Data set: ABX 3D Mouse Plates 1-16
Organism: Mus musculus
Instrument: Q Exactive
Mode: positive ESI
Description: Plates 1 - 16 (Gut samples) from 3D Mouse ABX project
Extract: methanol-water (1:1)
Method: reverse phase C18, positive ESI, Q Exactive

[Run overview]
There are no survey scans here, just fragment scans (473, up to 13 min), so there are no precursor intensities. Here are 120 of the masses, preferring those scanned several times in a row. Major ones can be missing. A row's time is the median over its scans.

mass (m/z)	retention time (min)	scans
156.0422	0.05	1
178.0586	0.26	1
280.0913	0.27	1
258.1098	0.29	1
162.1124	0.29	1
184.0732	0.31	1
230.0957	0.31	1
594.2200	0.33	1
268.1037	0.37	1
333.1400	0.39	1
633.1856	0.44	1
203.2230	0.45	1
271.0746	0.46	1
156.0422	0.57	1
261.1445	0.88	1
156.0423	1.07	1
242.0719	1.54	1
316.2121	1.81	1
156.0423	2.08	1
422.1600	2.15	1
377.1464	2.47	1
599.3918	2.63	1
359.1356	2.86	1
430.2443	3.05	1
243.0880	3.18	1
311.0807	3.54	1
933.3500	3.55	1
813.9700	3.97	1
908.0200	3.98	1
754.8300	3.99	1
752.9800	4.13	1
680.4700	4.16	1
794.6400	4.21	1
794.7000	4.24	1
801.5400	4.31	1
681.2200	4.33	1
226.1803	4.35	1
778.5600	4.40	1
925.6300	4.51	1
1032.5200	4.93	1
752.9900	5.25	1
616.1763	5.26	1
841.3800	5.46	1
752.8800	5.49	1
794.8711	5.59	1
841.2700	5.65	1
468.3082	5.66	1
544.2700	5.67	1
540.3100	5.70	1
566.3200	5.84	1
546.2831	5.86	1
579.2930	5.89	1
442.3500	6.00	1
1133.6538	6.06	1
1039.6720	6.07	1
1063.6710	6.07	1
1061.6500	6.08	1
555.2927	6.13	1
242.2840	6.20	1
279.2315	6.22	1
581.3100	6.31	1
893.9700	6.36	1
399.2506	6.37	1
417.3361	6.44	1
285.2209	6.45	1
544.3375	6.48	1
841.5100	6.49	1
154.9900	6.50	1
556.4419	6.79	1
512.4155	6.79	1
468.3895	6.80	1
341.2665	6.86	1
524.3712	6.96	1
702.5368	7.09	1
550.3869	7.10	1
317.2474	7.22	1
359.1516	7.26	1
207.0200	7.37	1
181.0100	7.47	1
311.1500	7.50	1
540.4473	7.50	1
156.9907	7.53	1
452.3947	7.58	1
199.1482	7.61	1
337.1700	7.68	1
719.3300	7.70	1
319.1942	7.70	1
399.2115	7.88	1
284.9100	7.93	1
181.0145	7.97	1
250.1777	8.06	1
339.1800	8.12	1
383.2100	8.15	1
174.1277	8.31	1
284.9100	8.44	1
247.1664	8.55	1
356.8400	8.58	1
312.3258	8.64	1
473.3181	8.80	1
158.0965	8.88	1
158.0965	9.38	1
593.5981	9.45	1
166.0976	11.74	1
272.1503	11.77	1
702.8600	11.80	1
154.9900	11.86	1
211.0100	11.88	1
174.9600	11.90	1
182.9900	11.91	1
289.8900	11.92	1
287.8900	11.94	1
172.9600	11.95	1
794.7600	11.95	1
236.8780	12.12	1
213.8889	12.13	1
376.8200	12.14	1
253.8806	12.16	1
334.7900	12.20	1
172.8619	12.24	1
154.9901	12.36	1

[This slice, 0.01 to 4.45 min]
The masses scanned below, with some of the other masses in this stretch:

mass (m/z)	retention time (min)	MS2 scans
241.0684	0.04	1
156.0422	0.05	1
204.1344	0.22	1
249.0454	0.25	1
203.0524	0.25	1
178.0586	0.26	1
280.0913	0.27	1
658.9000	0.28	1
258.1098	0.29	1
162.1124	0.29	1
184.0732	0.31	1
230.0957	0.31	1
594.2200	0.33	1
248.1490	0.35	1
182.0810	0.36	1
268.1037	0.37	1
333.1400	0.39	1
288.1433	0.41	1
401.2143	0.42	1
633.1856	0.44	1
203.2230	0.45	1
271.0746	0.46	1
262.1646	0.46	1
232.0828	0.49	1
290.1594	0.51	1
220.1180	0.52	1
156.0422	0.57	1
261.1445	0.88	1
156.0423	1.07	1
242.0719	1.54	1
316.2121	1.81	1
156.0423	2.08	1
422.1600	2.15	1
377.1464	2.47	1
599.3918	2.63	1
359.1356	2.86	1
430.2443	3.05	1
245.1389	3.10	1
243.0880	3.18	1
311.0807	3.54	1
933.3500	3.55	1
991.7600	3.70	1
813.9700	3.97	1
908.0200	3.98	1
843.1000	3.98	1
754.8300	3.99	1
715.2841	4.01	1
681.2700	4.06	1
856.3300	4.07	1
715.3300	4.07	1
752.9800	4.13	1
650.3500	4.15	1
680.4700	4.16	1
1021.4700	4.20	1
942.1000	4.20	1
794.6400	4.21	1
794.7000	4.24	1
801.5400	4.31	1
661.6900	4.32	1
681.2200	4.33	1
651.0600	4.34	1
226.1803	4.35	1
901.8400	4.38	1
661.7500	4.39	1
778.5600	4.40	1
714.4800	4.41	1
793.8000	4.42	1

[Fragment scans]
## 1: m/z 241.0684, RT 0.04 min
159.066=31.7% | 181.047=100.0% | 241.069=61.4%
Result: [M+Na]+ of C9H14O6: triacetin, CC(=O)OCC(COC(C)=O)OC(C)=O, or an isomer much like it. (p = 0.96). Class: Glycerolipids.
Ranked candidates for C9H14O6 [M+Na]+: triacetin, CC(=O)OCC(COC(C)=O)OC(C)=O: 47% | none of these: 53%
Peak assignments: 241.069 = C9H14NaO6+ (precursor) | 181.047 = C7H10NaO4+ | 159.066 = C7H11O4+

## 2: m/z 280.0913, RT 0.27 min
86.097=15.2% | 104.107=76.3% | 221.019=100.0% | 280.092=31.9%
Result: C8H20NO6P, seen as [M+Na]+; assigned to Glycero-3-phosphocholine, C[N+](C)(C)CCOP(=O)([O-])OCC(O)CO. (p = 0.98). Class: Glycerophospholipids.
Ranked candidates for C8H20NO6P [M+Na]+: Glycero-3-phosphocholine, C[N+](C)(C)CCOP(=O)([O-])OCC(O)CO: 98% | none of these: 2%
Peak assignments: 280.092 = C8H20NNaO6P+ (precursor) | 221.019 = C5H11NaO6P+ (piece *CCOP(=O)([O-])OCC(O)CO) | 104.107 = C5H14NO+ choline | 86.097 = C5H12N+

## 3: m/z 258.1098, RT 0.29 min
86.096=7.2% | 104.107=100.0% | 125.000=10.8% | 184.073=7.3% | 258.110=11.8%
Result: Elutes with scan 2, and together they fit one molecule, C8H20NO6P, as [M+Na]+ there and [M+H]+ here. Without that clue: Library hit: Glycero-3-phosphocholine; C8H21NO6P; [M]+; C[N+](C)(C)CCOP(=O)(O)OCC(O)CO. (Lipids and lipid-like molecules > Glycerophospholipids).
Peak assignments: 258.110 = C8H21NO6P+ (precursor) | 184.073 = C5H15NO4P+ | 125.000 = C2H6O4P+ | 104.107 = C5H14NO+ | 86.096 = C5H12N+

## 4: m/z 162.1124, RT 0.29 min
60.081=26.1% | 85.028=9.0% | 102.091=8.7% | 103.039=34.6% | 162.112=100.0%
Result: Composition C7H16NO3+; not identified further. (p = 1.00).
Peak assignments: 162.112 = C7H16NO3+ (precursor) | 103.039 = C4H7O3+ | 102.091 = C5H12NO+ | 85.028 = C4H5O2+ | 60.081 = C3H10N+

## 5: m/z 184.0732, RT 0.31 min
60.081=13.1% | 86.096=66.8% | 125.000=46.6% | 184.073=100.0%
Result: Composition C5H15NO4P+; not identified further. (p = 1.00).
Ranked candidates for C5H14NO4P [M]+: Phosphocholine, C[N+](C)(C)CCOP(=O)([O-])O: 48% | none of these: 52%
Peak assignments: 184.073 = C5H15NO4P+ (precursor) | 125.000 = C2H6O4P+ | 86.096 = C5H12N+ | 60.081 = C3H10N+

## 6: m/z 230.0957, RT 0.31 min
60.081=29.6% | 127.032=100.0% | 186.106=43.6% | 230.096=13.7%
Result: Putatively Ergothioneine (C9H15N3O2S, [M+H]+): C[N+](C)(C)C(Cc1c[nH]c(=S)[nH]1)C(=O)[O-]. Class: Organic acids and derivatives / Carboxylic acids and derivatives.
Peak assignments: 230.096 = C9H16N3O2S+ (precursor) | 186.106 = C8H16N3S+ | 127.032 = C5H7N2S+ | 60.081 = C3H10N+ protonated trimethylamine

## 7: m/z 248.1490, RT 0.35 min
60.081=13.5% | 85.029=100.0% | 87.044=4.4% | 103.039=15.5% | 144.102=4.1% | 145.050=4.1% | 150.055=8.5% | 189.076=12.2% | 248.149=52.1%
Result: Lipid CAR 4:0;O (C11H21NO5, [M+H]+), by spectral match. Compound class: acylcarnitine.
Peak assignments: 248.149 = C11H22NO5+ (precursor) | 189.076 = C8H13O5+ | 144.102 = C7H14NO2+ | 103.039 = C4H7O3+ | 85.029 = C4H5O2+ | 60.081 = C3H10N+

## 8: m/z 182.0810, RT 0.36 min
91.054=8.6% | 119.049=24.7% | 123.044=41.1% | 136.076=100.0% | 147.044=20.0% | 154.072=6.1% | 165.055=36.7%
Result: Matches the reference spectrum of Tyrosine. Formula C9H11NO3, ion [M+H]+, structure NC(Cc1ccc(O)cc1)C(=O)O. Compound class: Organic acids and derivatives > Carboxylic acids and derivatives.
Peak assignments: 165.055 = C9H9O3+ | 147.044 = C9H7O2+ | 136.076 = C8H10NO+ | 123.044 = C7H7O2+ | 119.049 = C8H7O+ | 91.054 = C7H7+

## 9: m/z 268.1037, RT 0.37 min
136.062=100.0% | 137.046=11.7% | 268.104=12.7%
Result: C10H13N5O4, seen as [M+H]+; assigned to Adenosine, Nc1ncnc2c1ncn2C1OC(CO)C(O)C1O. (p = 0.92). Class: Purine nucleosides.
Ranked candidates for C10H13N5O4 [M+H]+: Adenosine, Nc1ncnc2c1ncn2C1OC(CO)C(O)C1O: 92% | none of these: 8%
Peak assignments: 268.104 = C10H14N5O4+ (precursor) | 137.046 = C5H5N4O+ | 136.062 = C5H6N5+ protonated adenine

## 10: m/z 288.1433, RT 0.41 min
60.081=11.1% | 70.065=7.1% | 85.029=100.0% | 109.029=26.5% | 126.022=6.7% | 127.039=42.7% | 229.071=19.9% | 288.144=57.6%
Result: Composition C13H22NO6+; not identified further. (p = 1.00). Class: Fatty Acyls.
Peak assignments: 288.144 = C13H22NO6+ (precursor) | 229.071 = C10H13O6+ | 127.039 = C6H7O3+ | 109.029 = C6H5O2+ | 85.029 = C4H5O2+ | 70.065 = C4H8N+ | 60.081 = C3H10N+

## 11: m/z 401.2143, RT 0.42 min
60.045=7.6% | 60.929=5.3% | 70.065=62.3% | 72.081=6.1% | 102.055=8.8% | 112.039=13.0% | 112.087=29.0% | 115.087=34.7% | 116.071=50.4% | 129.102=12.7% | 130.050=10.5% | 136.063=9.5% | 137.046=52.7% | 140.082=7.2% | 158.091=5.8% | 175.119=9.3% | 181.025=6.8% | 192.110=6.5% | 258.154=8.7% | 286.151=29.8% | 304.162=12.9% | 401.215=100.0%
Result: C16H29N6O6+; most likely C16H28N6O6 as [M+H]+. No structure assigned. (p = 0.99). Class: Polypeptides.
Peak assignments: 401.215 = C16H29N6O6+ (precursor) | 304.162 = C11H22N5O5+ | 286.151 = C11H20N5O4+ | 181.025 = C7H5N2O4+ | 175.119 = C6H15N4O2+ | 140.082 = C6H10N3O+ | 137.046 = C5H5N4O+ | 136.063 = C5H6N5+ | 130.050 = C5H8NO3+ | 129.102 = C6H13N2O+ | 116.071 = C5H10NO2+ | 115.087 = C5H11N2O+ | 112.087 = C5H10N3+ | 112.039 = C5H6NO2+ | 102.055 = C4H8NO2+ | 72.081 = C4H10N+ | 70.065 = C4H8N+ | 60.045 = C2H6NO+

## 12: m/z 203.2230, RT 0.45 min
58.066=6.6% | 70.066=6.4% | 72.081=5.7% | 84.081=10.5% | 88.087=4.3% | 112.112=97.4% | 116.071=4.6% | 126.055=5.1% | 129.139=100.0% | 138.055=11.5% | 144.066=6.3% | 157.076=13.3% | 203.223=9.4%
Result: Level 2: Spermine | C10H26N4 | [M+H]+ | NCCCNCCCCNCCCN. Belongs to Organonitrogen compounds.
Peak assignments: 203.223 = C10H27N4+ (precursor) | 129.139 = C7H17N2+ (piece *CCCCNCCCN) | 84.081 = C5H10N+ | 72.081 = C4H10N+ | 70.066 = C4H8N+ | 58.066 = C3H8N+

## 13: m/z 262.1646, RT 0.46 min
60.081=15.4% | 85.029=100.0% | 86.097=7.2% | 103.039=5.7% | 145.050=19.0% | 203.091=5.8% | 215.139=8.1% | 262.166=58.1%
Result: Lipid: CAR 5:0;O (C12H23NO5, [M+H]+). Only the carbons, unsaturation and extra oxygens of the chain are known.
Peak assignments: 262.166 = C12H24NO5+ (precursor) | 203.091 = C9H15O5+ | 145.050 = C6H9O4+ | 103.039 = C4H7O3+ | 86.097 = C5H12N+ | 85.029 = C4H5O2+ | 60.081 = C3H10N+

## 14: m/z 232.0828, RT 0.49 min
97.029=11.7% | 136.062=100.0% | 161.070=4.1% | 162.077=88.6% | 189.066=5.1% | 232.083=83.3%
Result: Composition C10H10N5O2+; not identified further. (p = 0.98). Class: Imidazopyrimidines.
Peak assignments: 232.083 = C10H10N5O2+ (precursor) | 162.077 = C7H8N5+ | 136.062 = C5H6N5+ | 97.029 = C5H5O2+

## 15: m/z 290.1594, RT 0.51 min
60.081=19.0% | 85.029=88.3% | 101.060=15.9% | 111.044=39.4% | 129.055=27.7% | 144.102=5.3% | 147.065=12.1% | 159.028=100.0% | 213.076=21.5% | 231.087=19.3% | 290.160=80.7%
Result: Fragments are those of a acylcarnitine. Mass fits CAR 6:1;O2, C13H23NO6, as [M+H]+.
Peak assignments: 290.160 = C13H24NO6+ (precursor) | 231.087 = C10H15O6+ | 213.076 = C10H13O5+ | 147.065 = C6H11O4+ | 144.102 = C7H14NO2+ | 129.055 = C6H9O3+ | 111.044 = C6H7O2+ | 101.060 = C5H9O2+ | 85.029 = C4H5O2+ | 60.081 = C3H10N+

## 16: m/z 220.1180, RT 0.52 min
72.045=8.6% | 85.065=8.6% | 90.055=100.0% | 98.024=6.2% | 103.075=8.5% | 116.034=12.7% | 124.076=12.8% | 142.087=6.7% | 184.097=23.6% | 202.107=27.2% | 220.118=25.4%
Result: [M+H]+ of pantothenic acid (C9H17NO5); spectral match. CC(C)(CO)C(O)C(=O)NCCC(=O)O Stereochemistry is not determined. Belongs to Organic oxygen compounds > Organooxygen compounds.
Peak assignments: 220.118 = C9H18NO5+ (precursor) | 202.107 = C9H16NO4+ | 184.097 = C9H14NO3+ | 142.087 = C7H12NO2+ | 124.076 = C7H10NO+ | 116.034 = C4H6NO3+ (piece *C(=O)NCCC(=O)O) | 103.075 = C5H11O2+ (piece *C(O)C(C)(C)CO) | 98.024 = C4H4NO2+ | 90.055 = C3H8NO2+ | 85.065 = C5H9O+ | 72.045 = C3H6NO+

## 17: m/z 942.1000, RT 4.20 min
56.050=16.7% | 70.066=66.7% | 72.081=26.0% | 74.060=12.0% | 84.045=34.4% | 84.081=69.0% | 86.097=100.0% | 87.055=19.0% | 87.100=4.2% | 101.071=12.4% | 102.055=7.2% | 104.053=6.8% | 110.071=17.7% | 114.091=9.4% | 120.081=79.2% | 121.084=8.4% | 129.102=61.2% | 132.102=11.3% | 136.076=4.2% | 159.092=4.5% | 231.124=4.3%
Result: Small ions: 132.102 C6H14NO2+, 129.102 C6H13N2O+, 120.081 C8H10N+, 114.091 C6H12NO+, 110.071 C5H8N3+, 102.055 C4H8NO2+, 101.071 C4H9N2O+, 87.055 C3H7N2O+, 86.097 C5H12N+, 84.081 C5H10N+, 84.045 C4H6NO+, 74.060 C3H8NO+, 72.081 C4H10N+, 70.066 C4H8N+, 56.050 C3H6N+. Often a marker: 120.081 (phenylalanine immonium), 110.071 (histidine immonium), 86.097 (leucine or isoleucine immonium); isomers are possible.

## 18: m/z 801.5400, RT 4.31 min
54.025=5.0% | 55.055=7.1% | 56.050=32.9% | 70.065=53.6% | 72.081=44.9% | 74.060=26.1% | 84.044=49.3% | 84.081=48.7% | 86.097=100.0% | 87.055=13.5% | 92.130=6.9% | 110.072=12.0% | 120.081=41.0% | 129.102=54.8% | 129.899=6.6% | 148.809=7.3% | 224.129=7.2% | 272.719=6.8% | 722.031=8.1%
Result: Small ions: 129.102 C6H13N2O+, 120.081 C8H10N+, 110.072 C5H8N3+, 87.055 C3H7N2O+, 86.097 C5H12N+, 84.081 C5H10N+, 84.044 C4H6NO+, 74.060 C3H8NO+, 72.081 C4H10N+, 70.065 C4H8N+, 56.050 C3H6N+, 55.055 C4H7+. Often a marker: 120.081 (phenylalanine immonium), 86.097 (leucine or isoleucine immonium), 84.081 (lysine or pipecolate immonium); isomers are possible.

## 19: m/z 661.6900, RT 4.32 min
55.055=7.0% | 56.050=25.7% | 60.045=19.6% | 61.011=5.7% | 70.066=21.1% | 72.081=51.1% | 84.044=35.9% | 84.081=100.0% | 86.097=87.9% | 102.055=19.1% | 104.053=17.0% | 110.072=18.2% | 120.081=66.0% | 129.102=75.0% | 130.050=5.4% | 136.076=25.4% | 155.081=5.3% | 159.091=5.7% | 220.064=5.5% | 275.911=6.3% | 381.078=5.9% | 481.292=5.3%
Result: Small ions: 159.091 C10H11N2+, 155.081 C7H11N2O2+, 136.076 C8H10NO+, 130.050 C5H8NO3+, 129.102 C6H13N2O+, 120.081 C8H10N+, 110.072 C5H8N3+, 102.055 C4H8NO2+, 86.097 C5H12N+, 84.081 C5H10N+, 84.044 C4H6NO+, 72.081 C4H10N+, 70.066 C4H8N+, 60.045 C2H6NO+, 56.050 C3H6N+, 55.055 C4H7+. Often a marker: 136.076 (tyrosine immonium), 120.081 (phenylalanine immonium), 110.072 (histidine immonium); isomers are possible.

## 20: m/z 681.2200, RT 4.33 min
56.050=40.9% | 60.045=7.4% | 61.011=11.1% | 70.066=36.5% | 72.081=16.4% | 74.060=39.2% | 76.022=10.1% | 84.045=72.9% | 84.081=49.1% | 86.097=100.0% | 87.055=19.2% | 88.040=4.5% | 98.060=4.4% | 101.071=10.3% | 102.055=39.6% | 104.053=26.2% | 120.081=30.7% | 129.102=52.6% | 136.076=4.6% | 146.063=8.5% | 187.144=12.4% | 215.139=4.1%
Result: Small ions: 129.102 C6H13N2O+, 120.081 C8H10N+, 102.055 C4H8NO2+, 101.071 C4H9N2O+, 87.055 C3H7N2O+, 86.097 C5H12N+, 84.081 C5H10N+, 84.045 C4H6NO+, 74.060 C3H8NO+, 72.081 C4H10N+, 70.066 C4H8N+, 60.045 C2H6NO+, 56.050 C3H6N+. Often a marker: 120.081 (phenylalanine immonium), 86.097 (leucine or isoleucine immonium), 84.081 (lysine or pipecolate immonium); isomers are possible.

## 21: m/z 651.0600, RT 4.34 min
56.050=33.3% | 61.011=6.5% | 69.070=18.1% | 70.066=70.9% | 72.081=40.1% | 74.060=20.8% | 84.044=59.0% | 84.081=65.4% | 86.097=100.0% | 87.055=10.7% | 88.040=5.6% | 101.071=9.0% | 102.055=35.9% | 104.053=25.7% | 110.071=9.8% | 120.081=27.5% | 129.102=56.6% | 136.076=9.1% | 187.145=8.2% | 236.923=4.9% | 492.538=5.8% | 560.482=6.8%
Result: Small ions: 136.076 C8H10NO+, 129.102 C6H13N2O+, 120.081 C8H10N+, 110.071 C5H8N3+, 102.055 C4H8NO2+, 101.071 C4H9N2O+, 88.040 C3H6NO2+, 87.055 C3H7N2O+, 86.097 C5H12N+, 84.081 C5H10N+, 84.044 C4H6NO+, 74.060 C3H8NO+, 72.081 C4H10N+, 70.066 C4H8N+, 69.070 C5H9+, 56.050 C3H6N+. Often a marker: 120.081 (phenylalanine immonium), 86.097 (leucine or isoleucine immonium), 84.081 (lysine or pipecolate immonium); isomers are possible.

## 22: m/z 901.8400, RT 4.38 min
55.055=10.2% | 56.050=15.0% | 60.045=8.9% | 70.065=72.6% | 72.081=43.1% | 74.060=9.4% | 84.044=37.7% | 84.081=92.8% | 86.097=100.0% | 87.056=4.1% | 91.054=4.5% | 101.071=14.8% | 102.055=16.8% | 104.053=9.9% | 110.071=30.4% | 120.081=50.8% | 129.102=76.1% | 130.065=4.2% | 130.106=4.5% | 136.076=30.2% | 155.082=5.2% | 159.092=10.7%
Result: Small ions: 159.092 C10H11N2+, 155.082 C7H11N2O2+, 136.076 C8H10NO+, 129.102 C6H13N2O+, 120.081 C8H10N+, 110.071 C5H8N3+, 102.055 C4H8NO2+, 101.071 C4H9N2O+, 86.097 C5H12N+, 84.081 C5H10N+, 84.044 C4H6NO+, 74.060 C3H8NO+, 72.081 C4H10N+, 70.065 C4H8N+, 60.045 C2H6NO+, 56.050 C3H6N+, 55.055 C4H7+. Often a marker: 136.076 (tyrosine immonium), 120.081 (phenylalanine immonium), 110.071 (histidine immonium); isomers are possible.

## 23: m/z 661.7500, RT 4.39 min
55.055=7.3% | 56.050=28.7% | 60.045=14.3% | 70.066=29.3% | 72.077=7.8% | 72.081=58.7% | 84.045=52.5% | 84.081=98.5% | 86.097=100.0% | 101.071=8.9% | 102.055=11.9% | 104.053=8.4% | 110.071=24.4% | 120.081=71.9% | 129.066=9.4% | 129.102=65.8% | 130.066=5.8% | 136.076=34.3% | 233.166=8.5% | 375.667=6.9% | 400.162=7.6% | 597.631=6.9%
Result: Small ions: 136.076 C8H10NO+, 130.066 C9H8N+, 129.102 C6H13N2O+, 129.066 C5H9N2O2+, 120.081 C8H10N+, 110.071 C5H8N3+, 102.055 C4H8NO2+, 101.071 C4H9N2O+, 86.097 C5H12N+, 84.081 C5H10N+, 84.045 C4H6NO+, 72.081 C4H10N+, 70.066 C4H8N+, 60.045 C2H6NO+, 56.050 C3H6N+. Often a marker: 136.076 (tyrosine immonium), 120.081 (phenylalanine immonium), 110.071 (histidine immonium); isomers are possible.

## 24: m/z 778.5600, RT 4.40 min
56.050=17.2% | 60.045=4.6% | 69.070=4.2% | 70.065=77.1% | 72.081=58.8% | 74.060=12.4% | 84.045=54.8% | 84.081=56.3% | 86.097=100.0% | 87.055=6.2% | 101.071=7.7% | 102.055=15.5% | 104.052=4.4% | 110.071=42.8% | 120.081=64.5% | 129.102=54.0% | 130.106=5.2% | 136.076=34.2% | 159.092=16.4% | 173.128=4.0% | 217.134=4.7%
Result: Small ions: 159.092 C10H11N2+, 136.076 C8H10NO+, 129.102 C6H13N2O+, 120.081 C8H10N+, 110.071 C5H8N3+, 102.055 C4H8NO2+, 101.071 C4H9N2O+, 87.055 C3H7N2O+, 86.097 C5H12N+, 84.081 C5H10N+, 84.045 C4H6NO+, 74.060 C3H8NO+, 72.081 C4H10N+, 70.065 C4H8N+, 56.050 C3H6N+. Often a marker: 159.092 (tryptophan immonium), 136.076 (tyrosine immonium), 120.081 (phenylalanine immonium); isomers are possible.

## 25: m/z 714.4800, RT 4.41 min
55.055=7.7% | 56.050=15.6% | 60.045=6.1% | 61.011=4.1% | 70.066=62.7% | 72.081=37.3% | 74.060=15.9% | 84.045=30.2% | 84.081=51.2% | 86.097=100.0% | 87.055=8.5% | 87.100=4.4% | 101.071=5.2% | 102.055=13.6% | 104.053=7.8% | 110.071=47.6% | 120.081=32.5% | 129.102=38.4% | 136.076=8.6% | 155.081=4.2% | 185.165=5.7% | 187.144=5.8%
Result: Small ions: 136.076 C8H10NO+, 129.102 C6H13N2O+, 120.081 C8H10N+, 110.071 C5H8N3+, 102.055 C4H8NO2+, 101.071 C4H9N2O+, 87.055 C3H7N2O+, 86.097 C5H12N+, 84.081 C5H10N+, 84.045 C4H6NO+, 74.060 C3H8NO+, 72.081 C4H10N+, 70.066 C4H8N+, 60.045 C2H6NO+, 56.050 C3H6N+, 55.055 C4H7+. Often a marker: 120.081 (phenylalanine immonium), 110.071 (histidine immonium), 86.097 (leucine or isoleucine immonium); isomers are possible.

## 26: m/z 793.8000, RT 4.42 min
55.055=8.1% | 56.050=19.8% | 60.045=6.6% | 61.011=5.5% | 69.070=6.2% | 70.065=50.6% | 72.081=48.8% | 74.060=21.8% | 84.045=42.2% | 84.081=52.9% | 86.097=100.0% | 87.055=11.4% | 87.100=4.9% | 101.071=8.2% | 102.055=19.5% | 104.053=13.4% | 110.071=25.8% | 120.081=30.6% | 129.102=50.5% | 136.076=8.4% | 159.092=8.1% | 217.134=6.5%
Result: Small ions: 159.092 C10H11N2+, 136.076 C8H10NO+, 129.102 C6H13N2O+, 120.081 C8H10N+, 110.071 C5H8N3+, 102.055 C4H8NO2+, 101.071 C4H9N2O+, 87.055 C3H7N2O+, 86.097 C5H12N+, 84.081 C5H10N+, 84.045 C4H6NO+, 74.060 C3H8NO+, 72.081 C4H10N+, 70.065 C4H8N+, 69.070 C5H9+, 60.045 C2H6NO+, 56.050 C3H6N+, 55.055 C4H7+. Often a marker: 120.081 (phenylalanine immonium), 110.071 (histidine immonium), 86.097 (leucine or isoleucine immonium); isomers are possible.

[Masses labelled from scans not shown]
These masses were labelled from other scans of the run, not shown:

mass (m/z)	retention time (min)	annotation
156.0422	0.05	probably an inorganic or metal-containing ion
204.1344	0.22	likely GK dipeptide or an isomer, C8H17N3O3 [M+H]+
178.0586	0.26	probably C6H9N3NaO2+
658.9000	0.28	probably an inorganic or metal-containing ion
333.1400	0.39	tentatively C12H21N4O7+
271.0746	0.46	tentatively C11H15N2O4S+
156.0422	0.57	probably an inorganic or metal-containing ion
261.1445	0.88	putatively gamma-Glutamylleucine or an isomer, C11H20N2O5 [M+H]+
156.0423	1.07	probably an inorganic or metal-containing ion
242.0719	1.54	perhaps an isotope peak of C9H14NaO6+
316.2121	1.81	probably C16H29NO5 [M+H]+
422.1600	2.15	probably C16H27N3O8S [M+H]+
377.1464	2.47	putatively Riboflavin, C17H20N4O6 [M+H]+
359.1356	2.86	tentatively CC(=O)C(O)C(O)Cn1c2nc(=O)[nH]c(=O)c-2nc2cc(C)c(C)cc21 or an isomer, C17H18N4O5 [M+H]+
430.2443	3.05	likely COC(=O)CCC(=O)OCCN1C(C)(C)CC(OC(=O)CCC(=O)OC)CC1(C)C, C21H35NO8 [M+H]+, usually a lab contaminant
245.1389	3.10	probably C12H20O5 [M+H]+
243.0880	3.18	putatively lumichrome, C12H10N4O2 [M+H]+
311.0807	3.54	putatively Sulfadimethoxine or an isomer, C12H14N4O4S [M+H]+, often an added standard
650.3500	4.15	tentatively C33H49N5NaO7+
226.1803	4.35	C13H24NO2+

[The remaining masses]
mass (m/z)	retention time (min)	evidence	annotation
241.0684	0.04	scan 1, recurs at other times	triacetin or an isomer, C9H14O6 [M+Na]+ (perhaps background, or a peak's tail)
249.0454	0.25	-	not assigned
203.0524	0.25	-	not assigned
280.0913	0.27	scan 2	Glycero-3-phosphocholine, C8H20NO6P [M+Na]+
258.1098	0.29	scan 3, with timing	putatively Glycero-3-phosphocholine, C8H21NO6P [M]+, though it may just be [M+H]+ of the molecule that gives 280.0913 (Glycero-3-phosphocholine)
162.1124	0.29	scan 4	C7H16NO3+
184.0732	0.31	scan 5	C5H15NO4P+
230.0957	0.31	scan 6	putatively Ergothioneine, C9H15N3O2S [M+H]+
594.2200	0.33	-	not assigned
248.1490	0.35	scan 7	putatively CAR 4:0;O, C11H21NO5 [M+H]+
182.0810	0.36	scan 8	putatively Tyrosine, C9H11NO3 [M+H]+
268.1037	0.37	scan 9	Adenosine, C10H13N5O4 [M+H]+
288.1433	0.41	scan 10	C13H22NO6+
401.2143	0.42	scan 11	probably C16H28N6O6 [M+H]+
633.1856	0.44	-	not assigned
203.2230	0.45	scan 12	putatively Spermine, C10H26N4 [M+H]+
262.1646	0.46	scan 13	CAR 5:0;O, C12H23NO5 [M+H]+
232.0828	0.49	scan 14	C10H10N5O2+
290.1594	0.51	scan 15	CAR 6:1;O2, C13H23NO6 [M+H]+
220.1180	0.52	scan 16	putatively pantothenic acid, C9H17NO5 [M+H]+
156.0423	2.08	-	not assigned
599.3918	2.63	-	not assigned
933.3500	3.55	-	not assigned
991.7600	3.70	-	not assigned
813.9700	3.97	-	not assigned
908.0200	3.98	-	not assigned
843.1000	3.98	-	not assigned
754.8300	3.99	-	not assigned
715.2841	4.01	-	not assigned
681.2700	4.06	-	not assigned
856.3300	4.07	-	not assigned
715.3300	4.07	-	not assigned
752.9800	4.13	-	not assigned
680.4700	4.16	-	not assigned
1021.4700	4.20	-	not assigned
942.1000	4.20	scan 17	not assigned
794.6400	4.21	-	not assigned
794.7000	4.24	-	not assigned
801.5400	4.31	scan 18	not assigned
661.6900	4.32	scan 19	not assigned
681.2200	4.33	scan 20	not assigned
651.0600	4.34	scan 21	not assigned
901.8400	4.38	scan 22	not assigned
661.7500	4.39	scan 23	not assigned
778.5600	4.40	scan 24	not assigned
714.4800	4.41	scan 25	not assigned
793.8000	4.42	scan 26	not assigned